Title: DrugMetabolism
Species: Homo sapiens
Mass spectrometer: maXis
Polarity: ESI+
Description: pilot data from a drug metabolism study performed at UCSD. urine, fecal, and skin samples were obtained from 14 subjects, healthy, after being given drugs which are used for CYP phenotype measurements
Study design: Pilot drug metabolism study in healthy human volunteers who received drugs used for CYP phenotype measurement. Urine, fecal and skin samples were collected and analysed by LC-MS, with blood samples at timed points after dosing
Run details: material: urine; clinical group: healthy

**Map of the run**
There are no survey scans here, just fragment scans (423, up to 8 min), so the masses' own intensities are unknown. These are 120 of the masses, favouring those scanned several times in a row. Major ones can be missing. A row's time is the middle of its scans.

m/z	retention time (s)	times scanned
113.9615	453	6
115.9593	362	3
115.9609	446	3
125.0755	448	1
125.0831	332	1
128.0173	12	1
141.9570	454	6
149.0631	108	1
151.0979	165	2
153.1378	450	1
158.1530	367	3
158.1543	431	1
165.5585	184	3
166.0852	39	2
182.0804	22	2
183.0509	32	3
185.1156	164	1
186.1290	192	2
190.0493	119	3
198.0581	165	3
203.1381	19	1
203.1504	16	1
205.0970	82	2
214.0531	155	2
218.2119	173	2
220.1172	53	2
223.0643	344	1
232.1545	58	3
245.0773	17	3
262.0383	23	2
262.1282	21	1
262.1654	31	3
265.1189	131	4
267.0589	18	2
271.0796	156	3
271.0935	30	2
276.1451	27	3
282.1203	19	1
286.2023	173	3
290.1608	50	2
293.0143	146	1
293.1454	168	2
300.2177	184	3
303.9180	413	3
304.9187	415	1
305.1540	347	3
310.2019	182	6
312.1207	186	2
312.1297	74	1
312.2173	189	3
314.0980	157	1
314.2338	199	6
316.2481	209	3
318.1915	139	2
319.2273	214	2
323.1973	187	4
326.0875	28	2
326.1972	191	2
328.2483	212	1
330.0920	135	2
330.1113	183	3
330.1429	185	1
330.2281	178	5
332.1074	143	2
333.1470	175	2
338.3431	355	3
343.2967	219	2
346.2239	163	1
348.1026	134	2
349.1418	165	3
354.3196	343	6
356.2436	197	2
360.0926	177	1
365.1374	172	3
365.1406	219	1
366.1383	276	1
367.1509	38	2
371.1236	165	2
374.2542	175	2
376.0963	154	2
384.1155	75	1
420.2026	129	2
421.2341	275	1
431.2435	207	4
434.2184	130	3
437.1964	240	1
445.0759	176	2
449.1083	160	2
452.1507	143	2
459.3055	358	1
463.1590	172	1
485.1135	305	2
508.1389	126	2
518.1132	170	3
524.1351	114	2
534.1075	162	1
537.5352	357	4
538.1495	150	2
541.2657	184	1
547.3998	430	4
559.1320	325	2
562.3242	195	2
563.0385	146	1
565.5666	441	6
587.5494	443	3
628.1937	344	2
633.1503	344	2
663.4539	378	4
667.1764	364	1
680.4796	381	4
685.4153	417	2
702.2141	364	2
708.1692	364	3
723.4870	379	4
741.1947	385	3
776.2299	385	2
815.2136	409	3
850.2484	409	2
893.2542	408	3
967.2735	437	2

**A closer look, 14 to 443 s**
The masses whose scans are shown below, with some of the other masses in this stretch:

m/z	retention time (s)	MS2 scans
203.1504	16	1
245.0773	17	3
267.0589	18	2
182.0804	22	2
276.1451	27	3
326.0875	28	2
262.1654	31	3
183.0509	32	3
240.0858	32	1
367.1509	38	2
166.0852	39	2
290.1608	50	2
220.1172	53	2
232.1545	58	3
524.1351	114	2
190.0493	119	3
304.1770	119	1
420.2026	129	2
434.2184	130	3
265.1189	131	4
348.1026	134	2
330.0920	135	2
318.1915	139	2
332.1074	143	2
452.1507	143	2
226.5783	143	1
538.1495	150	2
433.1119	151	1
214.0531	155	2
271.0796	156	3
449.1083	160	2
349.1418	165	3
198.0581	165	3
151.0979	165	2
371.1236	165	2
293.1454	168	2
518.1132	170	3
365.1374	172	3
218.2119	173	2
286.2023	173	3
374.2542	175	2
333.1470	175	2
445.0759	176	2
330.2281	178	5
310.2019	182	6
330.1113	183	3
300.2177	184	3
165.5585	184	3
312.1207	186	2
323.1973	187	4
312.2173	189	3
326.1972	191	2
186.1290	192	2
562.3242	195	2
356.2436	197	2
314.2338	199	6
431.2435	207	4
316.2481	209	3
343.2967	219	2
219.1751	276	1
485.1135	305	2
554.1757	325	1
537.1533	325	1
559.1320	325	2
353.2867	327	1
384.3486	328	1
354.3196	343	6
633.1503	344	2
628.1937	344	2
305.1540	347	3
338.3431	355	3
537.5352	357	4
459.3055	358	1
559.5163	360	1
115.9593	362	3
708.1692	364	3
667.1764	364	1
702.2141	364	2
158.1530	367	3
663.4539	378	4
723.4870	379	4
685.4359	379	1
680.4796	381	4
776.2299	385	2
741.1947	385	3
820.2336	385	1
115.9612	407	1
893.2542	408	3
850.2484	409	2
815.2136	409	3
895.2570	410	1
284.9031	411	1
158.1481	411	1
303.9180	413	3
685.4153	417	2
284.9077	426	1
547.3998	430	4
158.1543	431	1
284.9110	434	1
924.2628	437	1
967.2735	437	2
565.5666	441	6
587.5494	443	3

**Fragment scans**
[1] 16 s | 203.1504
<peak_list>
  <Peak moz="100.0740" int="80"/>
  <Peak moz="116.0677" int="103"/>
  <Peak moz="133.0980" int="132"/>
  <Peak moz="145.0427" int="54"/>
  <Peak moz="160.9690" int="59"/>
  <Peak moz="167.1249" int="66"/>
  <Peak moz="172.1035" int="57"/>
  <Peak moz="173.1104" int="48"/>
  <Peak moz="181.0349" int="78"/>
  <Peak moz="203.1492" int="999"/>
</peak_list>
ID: Tentative composition C8H19N4O2+. The call may need more than this one scan.

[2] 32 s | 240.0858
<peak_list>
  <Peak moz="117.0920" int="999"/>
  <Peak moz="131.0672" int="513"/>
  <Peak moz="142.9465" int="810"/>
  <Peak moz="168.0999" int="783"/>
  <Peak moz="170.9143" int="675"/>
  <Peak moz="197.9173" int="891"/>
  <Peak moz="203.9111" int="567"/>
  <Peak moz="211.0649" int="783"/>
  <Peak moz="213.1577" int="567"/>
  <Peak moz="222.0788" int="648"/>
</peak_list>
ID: The ion is C9H15NNaO5+. Another ion of the same compound would help confirm this.

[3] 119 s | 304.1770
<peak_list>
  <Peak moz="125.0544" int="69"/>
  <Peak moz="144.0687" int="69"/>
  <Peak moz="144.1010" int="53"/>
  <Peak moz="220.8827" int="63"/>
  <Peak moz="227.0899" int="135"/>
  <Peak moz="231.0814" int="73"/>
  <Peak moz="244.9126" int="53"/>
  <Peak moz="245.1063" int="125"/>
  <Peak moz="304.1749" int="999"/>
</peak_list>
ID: Tentative composition C14H26NO6+. A better scan would help confirm this.

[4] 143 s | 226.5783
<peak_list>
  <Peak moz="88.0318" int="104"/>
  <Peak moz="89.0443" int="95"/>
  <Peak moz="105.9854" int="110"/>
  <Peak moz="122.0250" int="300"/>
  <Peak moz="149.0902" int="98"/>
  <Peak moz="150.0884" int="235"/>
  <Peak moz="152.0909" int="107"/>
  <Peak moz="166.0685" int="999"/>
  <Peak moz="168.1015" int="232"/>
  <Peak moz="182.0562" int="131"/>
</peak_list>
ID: No formula scored well. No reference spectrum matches.

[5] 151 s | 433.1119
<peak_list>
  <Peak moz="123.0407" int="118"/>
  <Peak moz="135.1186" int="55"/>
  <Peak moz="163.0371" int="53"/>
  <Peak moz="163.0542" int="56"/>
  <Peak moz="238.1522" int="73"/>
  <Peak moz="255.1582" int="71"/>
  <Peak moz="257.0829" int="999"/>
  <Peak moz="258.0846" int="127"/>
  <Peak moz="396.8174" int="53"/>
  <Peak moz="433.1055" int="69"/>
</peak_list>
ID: Tentative composition C21H21O10+. A better scan would help confirm this.

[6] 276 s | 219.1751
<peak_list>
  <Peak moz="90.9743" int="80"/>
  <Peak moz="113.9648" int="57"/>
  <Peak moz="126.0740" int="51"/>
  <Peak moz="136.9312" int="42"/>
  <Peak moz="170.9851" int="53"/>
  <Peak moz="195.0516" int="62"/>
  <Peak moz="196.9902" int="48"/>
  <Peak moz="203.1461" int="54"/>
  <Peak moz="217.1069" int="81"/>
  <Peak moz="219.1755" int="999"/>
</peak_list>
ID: Tentative composition C15H23O+. A better scan would help confirm this.

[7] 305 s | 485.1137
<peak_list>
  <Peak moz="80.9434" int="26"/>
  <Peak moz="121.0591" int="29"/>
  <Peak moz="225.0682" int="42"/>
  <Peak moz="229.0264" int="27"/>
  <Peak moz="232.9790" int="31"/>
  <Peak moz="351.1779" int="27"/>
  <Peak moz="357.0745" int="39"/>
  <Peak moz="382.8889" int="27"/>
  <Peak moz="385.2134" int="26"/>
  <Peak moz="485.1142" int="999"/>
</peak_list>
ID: Tentative composition C23H21F3N2NaO3S+. Another ion of the same compound would help confirm this.

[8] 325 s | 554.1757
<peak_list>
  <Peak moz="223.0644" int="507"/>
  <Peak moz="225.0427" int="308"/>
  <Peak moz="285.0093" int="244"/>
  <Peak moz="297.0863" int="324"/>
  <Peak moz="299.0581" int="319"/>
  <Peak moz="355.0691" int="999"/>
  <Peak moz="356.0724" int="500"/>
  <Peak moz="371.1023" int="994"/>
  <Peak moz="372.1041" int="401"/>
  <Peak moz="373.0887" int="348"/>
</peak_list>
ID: No formula scored well. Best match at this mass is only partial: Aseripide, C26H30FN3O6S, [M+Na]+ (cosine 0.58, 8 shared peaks).

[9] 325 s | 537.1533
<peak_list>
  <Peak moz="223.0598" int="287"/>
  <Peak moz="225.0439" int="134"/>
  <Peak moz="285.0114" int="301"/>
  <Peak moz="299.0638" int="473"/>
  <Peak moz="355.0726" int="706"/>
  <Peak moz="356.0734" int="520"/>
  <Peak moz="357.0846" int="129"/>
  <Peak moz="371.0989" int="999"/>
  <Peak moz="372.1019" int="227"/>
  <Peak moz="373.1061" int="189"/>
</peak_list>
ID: Candidate ion formulas, none certain: C24H29N2O10S+, score 0.08. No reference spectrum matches.

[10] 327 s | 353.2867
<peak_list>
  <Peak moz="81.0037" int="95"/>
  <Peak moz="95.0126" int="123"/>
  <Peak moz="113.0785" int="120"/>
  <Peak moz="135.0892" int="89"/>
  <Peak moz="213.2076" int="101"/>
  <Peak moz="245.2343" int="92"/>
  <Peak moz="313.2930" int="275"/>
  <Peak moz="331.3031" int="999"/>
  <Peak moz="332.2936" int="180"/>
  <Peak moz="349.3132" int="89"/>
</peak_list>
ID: Low-mass fragments fit 95.0126 C5H3O2+. No formula scored well. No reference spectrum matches.

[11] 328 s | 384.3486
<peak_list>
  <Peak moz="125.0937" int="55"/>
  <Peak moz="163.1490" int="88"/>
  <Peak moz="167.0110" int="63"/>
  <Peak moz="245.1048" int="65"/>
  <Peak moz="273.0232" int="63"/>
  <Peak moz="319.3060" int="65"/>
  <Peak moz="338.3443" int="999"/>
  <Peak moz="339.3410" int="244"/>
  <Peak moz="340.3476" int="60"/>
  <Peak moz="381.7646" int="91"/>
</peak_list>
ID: The ion is C23H46NO3+. A better scan would help confirm this.

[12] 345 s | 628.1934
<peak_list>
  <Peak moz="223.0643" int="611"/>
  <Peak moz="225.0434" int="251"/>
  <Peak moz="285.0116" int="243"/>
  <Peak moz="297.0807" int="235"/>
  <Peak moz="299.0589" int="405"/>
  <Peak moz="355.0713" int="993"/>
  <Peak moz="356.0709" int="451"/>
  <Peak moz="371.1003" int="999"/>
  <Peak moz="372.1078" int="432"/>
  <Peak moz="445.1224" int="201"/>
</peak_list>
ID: Likely siloxane background ion.

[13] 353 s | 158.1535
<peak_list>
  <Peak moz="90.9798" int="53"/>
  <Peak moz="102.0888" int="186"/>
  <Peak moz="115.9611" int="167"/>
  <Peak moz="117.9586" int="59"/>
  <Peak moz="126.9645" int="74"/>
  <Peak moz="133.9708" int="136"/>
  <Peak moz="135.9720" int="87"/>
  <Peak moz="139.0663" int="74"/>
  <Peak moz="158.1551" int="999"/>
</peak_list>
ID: Likely inorganic or metal-containing ion. A better scan would help confirm this.

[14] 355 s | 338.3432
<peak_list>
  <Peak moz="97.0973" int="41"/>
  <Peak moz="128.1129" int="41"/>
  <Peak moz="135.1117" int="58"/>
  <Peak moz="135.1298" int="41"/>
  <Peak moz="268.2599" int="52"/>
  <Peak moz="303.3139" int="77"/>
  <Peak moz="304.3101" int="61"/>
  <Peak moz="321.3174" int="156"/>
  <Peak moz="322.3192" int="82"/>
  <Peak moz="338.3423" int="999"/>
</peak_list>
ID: Tentative composition C22H44NO+.

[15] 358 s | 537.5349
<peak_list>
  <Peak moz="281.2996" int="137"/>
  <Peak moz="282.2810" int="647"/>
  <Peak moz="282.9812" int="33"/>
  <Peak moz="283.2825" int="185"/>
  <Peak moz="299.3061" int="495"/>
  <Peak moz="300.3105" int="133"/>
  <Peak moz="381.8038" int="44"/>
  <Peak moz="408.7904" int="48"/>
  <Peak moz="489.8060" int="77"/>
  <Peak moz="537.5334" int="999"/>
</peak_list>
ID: The ion is C34H69N2O2+. A better scan would help confirm this.

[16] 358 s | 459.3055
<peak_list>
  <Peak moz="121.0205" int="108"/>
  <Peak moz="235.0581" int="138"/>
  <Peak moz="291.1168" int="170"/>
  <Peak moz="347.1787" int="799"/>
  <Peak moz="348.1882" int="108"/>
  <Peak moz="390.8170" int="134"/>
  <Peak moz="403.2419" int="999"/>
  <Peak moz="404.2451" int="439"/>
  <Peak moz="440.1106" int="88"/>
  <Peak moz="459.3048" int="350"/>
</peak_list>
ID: Tentative composition C30H39N2O2+. A better scan would help confirm this.

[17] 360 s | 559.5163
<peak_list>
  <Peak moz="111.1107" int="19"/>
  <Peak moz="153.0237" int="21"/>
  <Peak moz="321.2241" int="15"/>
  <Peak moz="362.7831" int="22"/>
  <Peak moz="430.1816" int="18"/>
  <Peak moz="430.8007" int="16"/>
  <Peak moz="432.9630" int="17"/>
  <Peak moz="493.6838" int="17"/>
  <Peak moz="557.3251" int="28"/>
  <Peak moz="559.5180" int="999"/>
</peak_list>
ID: Tentative composition C34H68N2NaO2+. Another ion of the same compound would help confirm this.

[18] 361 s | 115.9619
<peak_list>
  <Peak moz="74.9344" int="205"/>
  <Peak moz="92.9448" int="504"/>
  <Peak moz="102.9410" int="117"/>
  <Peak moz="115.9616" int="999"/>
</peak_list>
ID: Likely inorganic or metal-containing ion. A better scan would help confirm this.

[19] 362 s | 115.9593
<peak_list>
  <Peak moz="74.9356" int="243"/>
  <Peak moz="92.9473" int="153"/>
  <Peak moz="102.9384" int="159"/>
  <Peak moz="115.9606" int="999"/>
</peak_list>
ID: Likely inorganic or metal-containing ion. A better scan would help confirm this.

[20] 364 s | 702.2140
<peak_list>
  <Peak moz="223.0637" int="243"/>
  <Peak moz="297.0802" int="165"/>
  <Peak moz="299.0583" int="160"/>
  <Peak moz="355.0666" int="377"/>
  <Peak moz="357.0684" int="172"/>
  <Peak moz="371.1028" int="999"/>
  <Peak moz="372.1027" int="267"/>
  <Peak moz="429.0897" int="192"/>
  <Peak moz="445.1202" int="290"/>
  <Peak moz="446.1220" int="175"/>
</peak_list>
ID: Likely siloxane background ion.

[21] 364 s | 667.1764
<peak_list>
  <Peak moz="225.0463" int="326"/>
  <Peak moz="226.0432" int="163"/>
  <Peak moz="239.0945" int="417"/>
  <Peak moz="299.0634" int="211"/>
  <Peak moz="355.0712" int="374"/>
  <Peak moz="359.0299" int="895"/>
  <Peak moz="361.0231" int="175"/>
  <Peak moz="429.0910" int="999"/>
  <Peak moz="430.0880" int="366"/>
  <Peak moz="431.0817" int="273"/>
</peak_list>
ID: Likely siloxane background ion.

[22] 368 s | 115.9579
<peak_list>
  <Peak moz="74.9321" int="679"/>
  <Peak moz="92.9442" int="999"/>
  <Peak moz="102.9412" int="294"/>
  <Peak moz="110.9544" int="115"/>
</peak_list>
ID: Likely inorganic or metal-containing ion.

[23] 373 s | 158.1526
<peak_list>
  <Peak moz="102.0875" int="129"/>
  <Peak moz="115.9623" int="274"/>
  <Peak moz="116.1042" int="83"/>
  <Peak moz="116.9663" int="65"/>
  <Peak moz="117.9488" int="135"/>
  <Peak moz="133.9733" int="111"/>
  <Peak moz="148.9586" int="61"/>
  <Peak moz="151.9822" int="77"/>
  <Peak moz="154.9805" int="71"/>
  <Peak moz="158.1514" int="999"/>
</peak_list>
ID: Tentative composition C9H20NO+. A better scan would help confirm this.

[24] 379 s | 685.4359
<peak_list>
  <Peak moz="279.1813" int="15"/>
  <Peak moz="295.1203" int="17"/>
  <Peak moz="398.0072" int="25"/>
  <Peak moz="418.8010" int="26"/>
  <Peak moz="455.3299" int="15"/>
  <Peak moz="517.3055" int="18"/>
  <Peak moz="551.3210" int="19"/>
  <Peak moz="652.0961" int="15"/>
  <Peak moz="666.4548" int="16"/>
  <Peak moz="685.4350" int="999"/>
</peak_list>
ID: The ion is C42H63NaO4P+. Another ion of the same compound would help confirm this.

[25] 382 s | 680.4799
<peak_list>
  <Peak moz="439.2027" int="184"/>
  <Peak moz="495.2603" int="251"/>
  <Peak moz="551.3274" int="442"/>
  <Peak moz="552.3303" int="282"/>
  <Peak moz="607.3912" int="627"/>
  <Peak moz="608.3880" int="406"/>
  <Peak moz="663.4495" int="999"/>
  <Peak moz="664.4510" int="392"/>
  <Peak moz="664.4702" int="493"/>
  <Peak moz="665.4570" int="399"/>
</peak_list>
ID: Tentative composition C42H67NO4P+. A better scan would help confirm this.
Assigned peaks:
  439.2027: C26H32O4P+
  495.2603: C30H40O4P+
  551.3274: C34H48O4P+
  607.3912: C38H56O4P+ loss of C4H11N
  608.3880: C37H55NO4P+ loss of C5H12
  663.4495: C42H64O4P+ loss of NH3

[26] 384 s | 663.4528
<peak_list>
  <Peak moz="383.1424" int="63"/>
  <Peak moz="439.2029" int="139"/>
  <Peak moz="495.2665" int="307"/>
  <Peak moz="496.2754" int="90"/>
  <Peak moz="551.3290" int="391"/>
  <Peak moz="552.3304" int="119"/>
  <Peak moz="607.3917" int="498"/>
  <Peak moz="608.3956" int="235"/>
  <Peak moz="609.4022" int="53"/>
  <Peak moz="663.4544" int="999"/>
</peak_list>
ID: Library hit: Tris(2,4-di-tert-butylphenyl)phosphate; C42H63O4P; [M+H]+; c1cc(C(C)(C)C)cc(C(C)(C)C)c1OP(=O)(Oc1ccc(C(C)(C)C)cc1C(C)(C)C)Oc1ccc(C(C)(C)C)cc1C(C)(C)C.
Assigned peaks:
  383.1424: C22H24O4P+
  439.2029: C26H32O4P+
  495.2665: C30H40O4P+
  551.3290: C34H48O4P+
  607.3917: C38H56O4P+ loss of C4H8
  609.4022: C38H58O4P+ loss of C4H6
  663.4544: C42H64O4P+ (precursor)

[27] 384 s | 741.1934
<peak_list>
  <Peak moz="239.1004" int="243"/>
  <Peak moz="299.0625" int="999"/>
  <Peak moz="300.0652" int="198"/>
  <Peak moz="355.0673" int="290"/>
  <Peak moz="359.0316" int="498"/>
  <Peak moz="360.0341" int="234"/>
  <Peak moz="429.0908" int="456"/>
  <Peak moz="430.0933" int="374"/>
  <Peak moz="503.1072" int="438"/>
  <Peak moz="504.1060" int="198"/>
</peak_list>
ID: Likely siloxane background ion.

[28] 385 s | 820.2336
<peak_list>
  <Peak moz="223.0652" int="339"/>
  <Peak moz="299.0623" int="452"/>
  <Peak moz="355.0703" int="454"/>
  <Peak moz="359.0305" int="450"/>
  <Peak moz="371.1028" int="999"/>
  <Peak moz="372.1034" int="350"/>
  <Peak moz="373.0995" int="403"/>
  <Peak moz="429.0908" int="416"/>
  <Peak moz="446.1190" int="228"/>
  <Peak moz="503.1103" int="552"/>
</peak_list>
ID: Likely siloxane background ion. A better scan would help confirm this.

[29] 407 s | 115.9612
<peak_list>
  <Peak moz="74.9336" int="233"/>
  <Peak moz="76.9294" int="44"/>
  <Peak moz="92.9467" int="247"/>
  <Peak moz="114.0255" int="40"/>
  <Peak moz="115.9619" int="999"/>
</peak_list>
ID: Likely inorganic or metal-containing ion.

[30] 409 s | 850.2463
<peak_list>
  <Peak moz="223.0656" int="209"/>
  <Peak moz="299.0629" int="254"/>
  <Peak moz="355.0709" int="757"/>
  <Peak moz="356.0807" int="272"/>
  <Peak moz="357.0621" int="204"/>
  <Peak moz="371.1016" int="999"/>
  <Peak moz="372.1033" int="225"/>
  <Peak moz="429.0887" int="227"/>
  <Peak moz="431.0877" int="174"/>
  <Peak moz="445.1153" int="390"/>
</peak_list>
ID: Likely siloxane background ion. A better scan would help confirm this.

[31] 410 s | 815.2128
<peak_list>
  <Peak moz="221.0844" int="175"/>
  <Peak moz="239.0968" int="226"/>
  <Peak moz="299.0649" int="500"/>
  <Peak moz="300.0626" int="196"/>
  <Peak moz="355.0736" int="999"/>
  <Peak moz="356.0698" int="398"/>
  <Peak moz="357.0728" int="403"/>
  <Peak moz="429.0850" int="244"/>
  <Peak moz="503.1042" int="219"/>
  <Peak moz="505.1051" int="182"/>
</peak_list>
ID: Likely siloxane background ion. A better scan would help confirm this.

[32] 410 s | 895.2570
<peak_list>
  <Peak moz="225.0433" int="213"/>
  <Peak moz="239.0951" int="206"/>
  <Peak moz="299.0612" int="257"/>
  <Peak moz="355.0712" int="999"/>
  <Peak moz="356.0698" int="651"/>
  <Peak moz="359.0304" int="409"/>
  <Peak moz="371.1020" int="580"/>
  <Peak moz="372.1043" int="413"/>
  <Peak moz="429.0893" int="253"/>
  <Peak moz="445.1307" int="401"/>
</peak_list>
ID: Likely siloxane background ion.

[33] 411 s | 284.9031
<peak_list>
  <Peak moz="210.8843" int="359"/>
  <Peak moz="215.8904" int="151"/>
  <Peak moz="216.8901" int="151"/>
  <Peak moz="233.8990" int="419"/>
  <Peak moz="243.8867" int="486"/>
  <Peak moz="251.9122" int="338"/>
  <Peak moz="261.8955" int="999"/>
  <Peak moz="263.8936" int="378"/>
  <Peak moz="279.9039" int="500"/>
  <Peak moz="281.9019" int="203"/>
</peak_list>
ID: Likely inorganic or metal-containing ion. A better scan would help confirm this.

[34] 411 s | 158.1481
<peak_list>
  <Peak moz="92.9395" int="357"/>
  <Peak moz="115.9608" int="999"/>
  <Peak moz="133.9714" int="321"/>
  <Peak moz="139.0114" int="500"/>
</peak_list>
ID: Likely inorganic or metal-containing ion. A better scan would help confirm this.

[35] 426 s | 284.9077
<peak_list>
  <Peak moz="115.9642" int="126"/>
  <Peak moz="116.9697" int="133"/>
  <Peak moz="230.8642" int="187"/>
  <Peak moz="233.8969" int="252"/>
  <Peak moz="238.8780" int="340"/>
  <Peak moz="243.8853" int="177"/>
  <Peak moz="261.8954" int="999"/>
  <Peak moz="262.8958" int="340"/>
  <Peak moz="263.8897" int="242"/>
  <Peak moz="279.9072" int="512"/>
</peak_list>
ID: Likely inorganic or metal-containing ion. A better scan would help confirm this.

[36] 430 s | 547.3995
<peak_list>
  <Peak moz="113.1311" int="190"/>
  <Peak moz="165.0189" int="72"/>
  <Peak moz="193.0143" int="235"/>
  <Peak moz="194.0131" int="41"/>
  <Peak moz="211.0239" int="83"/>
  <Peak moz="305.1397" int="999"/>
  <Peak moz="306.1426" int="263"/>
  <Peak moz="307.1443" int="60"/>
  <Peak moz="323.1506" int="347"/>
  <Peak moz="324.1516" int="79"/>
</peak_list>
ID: Likely formula C33H54O6 ([M+H]+, ion C33H55O6+).
Assigned peaks:
  113.1311: C8H17+
  165.0189: C8H5O4+
  193.0143: C9H5O5+
  211.0239: C9H7O6+
  305.1397: C17H21O5+
  323.1506: C17H23O6+

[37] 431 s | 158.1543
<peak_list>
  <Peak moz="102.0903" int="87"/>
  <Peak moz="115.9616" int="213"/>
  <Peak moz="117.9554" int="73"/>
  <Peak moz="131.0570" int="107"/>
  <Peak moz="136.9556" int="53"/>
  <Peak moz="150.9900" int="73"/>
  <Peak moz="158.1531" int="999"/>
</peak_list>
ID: Tentative composition C9H20NO+. A better scan would help confirm this.

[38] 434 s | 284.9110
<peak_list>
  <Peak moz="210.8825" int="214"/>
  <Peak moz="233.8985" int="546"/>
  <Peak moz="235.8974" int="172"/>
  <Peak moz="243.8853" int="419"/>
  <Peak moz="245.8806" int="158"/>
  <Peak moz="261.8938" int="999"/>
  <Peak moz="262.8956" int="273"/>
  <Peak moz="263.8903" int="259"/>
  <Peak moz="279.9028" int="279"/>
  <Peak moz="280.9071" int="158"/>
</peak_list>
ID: Likely inorganic or metal-containing ion. A better scan would help confirm this.

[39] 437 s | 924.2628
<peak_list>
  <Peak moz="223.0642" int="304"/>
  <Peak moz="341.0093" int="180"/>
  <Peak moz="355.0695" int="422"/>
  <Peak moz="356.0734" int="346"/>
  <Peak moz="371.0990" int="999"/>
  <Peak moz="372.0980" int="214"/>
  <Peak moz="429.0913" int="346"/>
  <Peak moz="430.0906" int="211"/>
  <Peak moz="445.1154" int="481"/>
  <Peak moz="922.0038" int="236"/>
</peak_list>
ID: Likely siloxane background ion. A better scan would help confirm this.

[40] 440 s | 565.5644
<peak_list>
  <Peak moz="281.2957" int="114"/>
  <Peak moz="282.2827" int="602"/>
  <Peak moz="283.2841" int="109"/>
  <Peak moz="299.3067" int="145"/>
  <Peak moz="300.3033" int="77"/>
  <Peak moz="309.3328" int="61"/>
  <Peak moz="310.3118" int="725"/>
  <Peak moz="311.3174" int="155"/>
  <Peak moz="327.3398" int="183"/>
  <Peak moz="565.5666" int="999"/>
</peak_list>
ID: [M+H]+ of C36H72N2O2; probably N-[2-(hexadecanoylamino)ethyl]octadecanamide, CCCCCCCCCCCCCCCCCC(=O)NCCNC(=O)CCCCCCCCCCCCCCC or a near isomer. A better scan would help confirm this.
Assigned peaks:
  281.2957: C18H37N2+
  299.3067: C18H39N2O+
  310.3118: C20H40NO+
  565.5666: C36H73N2O2+ (precursor)

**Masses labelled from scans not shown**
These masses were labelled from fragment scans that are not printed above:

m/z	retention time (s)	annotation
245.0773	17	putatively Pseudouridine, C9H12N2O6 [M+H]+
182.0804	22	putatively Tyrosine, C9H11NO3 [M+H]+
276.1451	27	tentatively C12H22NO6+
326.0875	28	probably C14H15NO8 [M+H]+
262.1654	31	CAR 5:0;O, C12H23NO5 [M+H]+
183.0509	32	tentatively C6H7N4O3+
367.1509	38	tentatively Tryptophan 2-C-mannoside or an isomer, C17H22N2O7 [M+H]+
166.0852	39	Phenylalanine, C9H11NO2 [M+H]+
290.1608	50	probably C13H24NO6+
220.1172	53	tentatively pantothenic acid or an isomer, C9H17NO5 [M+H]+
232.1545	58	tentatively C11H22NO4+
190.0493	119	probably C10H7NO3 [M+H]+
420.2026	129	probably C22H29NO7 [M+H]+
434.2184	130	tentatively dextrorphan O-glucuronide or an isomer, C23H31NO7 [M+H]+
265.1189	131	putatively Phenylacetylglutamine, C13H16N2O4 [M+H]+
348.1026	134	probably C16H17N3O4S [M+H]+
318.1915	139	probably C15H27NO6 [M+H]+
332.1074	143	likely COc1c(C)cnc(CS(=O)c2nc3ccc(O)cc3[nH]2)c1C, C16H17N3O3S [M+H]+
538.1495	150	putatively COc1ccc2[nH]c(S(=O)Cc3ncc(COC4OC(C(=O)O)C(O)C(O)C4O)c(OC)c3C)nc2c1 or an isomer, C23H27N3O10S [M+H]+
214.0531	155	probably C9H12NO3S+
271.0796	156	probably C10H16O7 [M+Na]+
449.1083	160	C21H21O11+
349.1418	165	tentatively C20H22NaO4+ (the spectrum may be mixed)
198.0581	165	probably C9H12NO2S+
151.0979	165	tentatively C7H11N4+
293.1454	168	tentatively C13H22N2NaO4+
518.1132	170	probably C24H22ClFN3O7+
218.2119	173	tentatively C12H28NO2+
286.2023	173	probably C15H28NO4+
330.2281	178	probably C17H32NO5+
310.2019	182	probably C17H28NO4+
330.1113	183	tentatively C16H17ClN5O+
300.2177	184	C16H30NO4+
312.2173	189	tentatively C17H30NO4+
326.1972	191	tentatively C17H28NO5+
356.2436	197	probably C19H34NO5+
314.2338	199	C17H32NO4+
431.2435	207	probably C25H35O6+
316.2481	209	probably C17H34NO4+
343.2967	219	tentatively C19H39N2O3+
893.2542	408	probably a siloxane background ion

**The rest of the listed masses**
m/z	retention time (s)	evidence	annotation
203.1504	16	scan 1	tentatively C8H19N4O2+
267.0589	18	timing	probably [M+Na]+ of the molecule that gives 245.0773 (putatively Pseudouridine)
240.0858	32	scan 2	probably C9H15NNaO5+
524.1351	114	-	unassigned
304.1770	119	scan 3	tentatively C14H26NO6+
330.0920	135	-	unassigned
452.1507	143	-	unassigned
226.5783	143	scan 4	unassigned
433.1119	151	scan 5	tentatively C21H21O10+
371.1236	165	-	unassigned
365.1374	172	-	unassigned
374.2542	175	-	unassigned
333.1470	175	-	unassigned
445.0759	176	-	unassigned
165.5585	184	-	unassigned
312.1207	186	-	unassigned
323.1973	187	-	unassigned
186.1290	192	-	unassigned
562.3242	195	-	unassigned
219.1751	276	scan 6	tentatively C15H23O+
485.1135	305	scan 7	tentatively C23H21F3N2NaO3S+
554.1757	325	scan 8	unassigned
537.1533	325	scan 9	unassigned
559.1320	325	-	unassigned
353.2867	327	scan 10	unassigned
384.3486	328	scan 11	probably C23H46NO3+
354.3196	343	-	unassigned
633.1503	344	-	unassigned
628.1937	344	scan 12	probably a siloxane background ion
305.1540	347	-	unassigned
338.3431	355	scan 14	tentatively C22H44NO+
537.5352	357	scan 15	probably C34H69N2O2+
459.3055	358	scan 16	tentatively C30H39N2O2+
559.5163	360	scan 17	tentatively C34H68N2NaO2+
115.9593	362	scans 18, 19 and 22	probably an inorganic or metal-containing ion
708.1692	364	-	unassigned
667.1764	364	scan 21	probably a siloxane background ion
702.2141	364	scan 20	probably a siloxane background ion
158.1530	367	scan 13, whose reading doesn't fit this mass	unassigned
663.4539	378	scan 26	putatively Tris(2,4-di-tert-butylphenyl)phosphate, C42H63O4P [M+H]+, usually a lab contaminant
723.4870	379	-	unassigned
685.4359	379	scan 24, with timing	probably [M+Na]+ of the molecule that gives 663.4539 (putatively Tris(2,4-di-tert-butylphenyl)phosphate), usually a lab contaminant
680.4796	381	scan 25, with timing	probably [M+NH4]+ of the molecule that gives 663.4539 (putatively Tris(2,4-di-tert-butylphenyl)phosphate), usually a lab contaminant
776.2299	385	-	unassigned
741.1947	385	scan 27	probably a siloxane background ion
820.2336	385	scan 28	probably a siloxane background ion
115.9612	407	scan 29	probably an inorganic or metal-containing ion
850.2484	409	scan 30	probably a siloxane background ion
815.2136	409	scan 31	probably a siloxane background ion
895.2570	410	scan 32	probably a siloxane background ion
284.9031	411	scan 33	probably an inorganic or metal-containing ion
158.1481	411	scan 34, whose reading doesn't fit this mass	unassigned
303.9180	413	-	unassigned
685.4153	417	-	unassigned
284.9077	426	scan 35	probably an inorganic or metal-containing ion
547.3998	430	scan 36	probably C33H54O6 [M+H]+
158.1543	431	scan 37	tentatively C9H20NO+
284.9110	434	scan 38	probably an inorganic or metal-containing ion
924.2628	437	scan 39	probably a siloxane background ion
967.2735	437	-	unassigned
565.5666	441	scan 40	likely N-[2-(hexadecanoylamino)ethyl]octadecanamide or an isomer, C36H72N2O2 [M+H]+, usually a lab contaminant
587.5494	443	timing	probably [M+Na]+ of the molecule that gives 565.5666 (likely N-[2-(hexadecanoylamino)ethyl]octadecanamide or an isomer), usually a lab contaminant

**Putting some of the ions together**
- At 17 s, 2 masses probably come from one molecule, putatively Pseudouridine (C9H12N2O6): 245.0773 [M+H]+ and 267.0589 [M+Na]+.
- At 378 s, 3 masses probably come from one molecule, putatively Tris(2,4-di-tert-butylphenyl)phosphate (C42H63O4P), usually a lab contaminant: 663.4539 [M+H]+, 685.4359 [M+Na]+ and 680.4796 [M+NH4]+.
- At 441 s, 2 masses probably come from one molecule, likely N-[2-(hexadecanoylamino)ethyl]octadecanamide or an isomer (C36H72N2O2), usually a lab contaminant: 565.5666 [M+H]+ and 587.5494 [M+Na]+.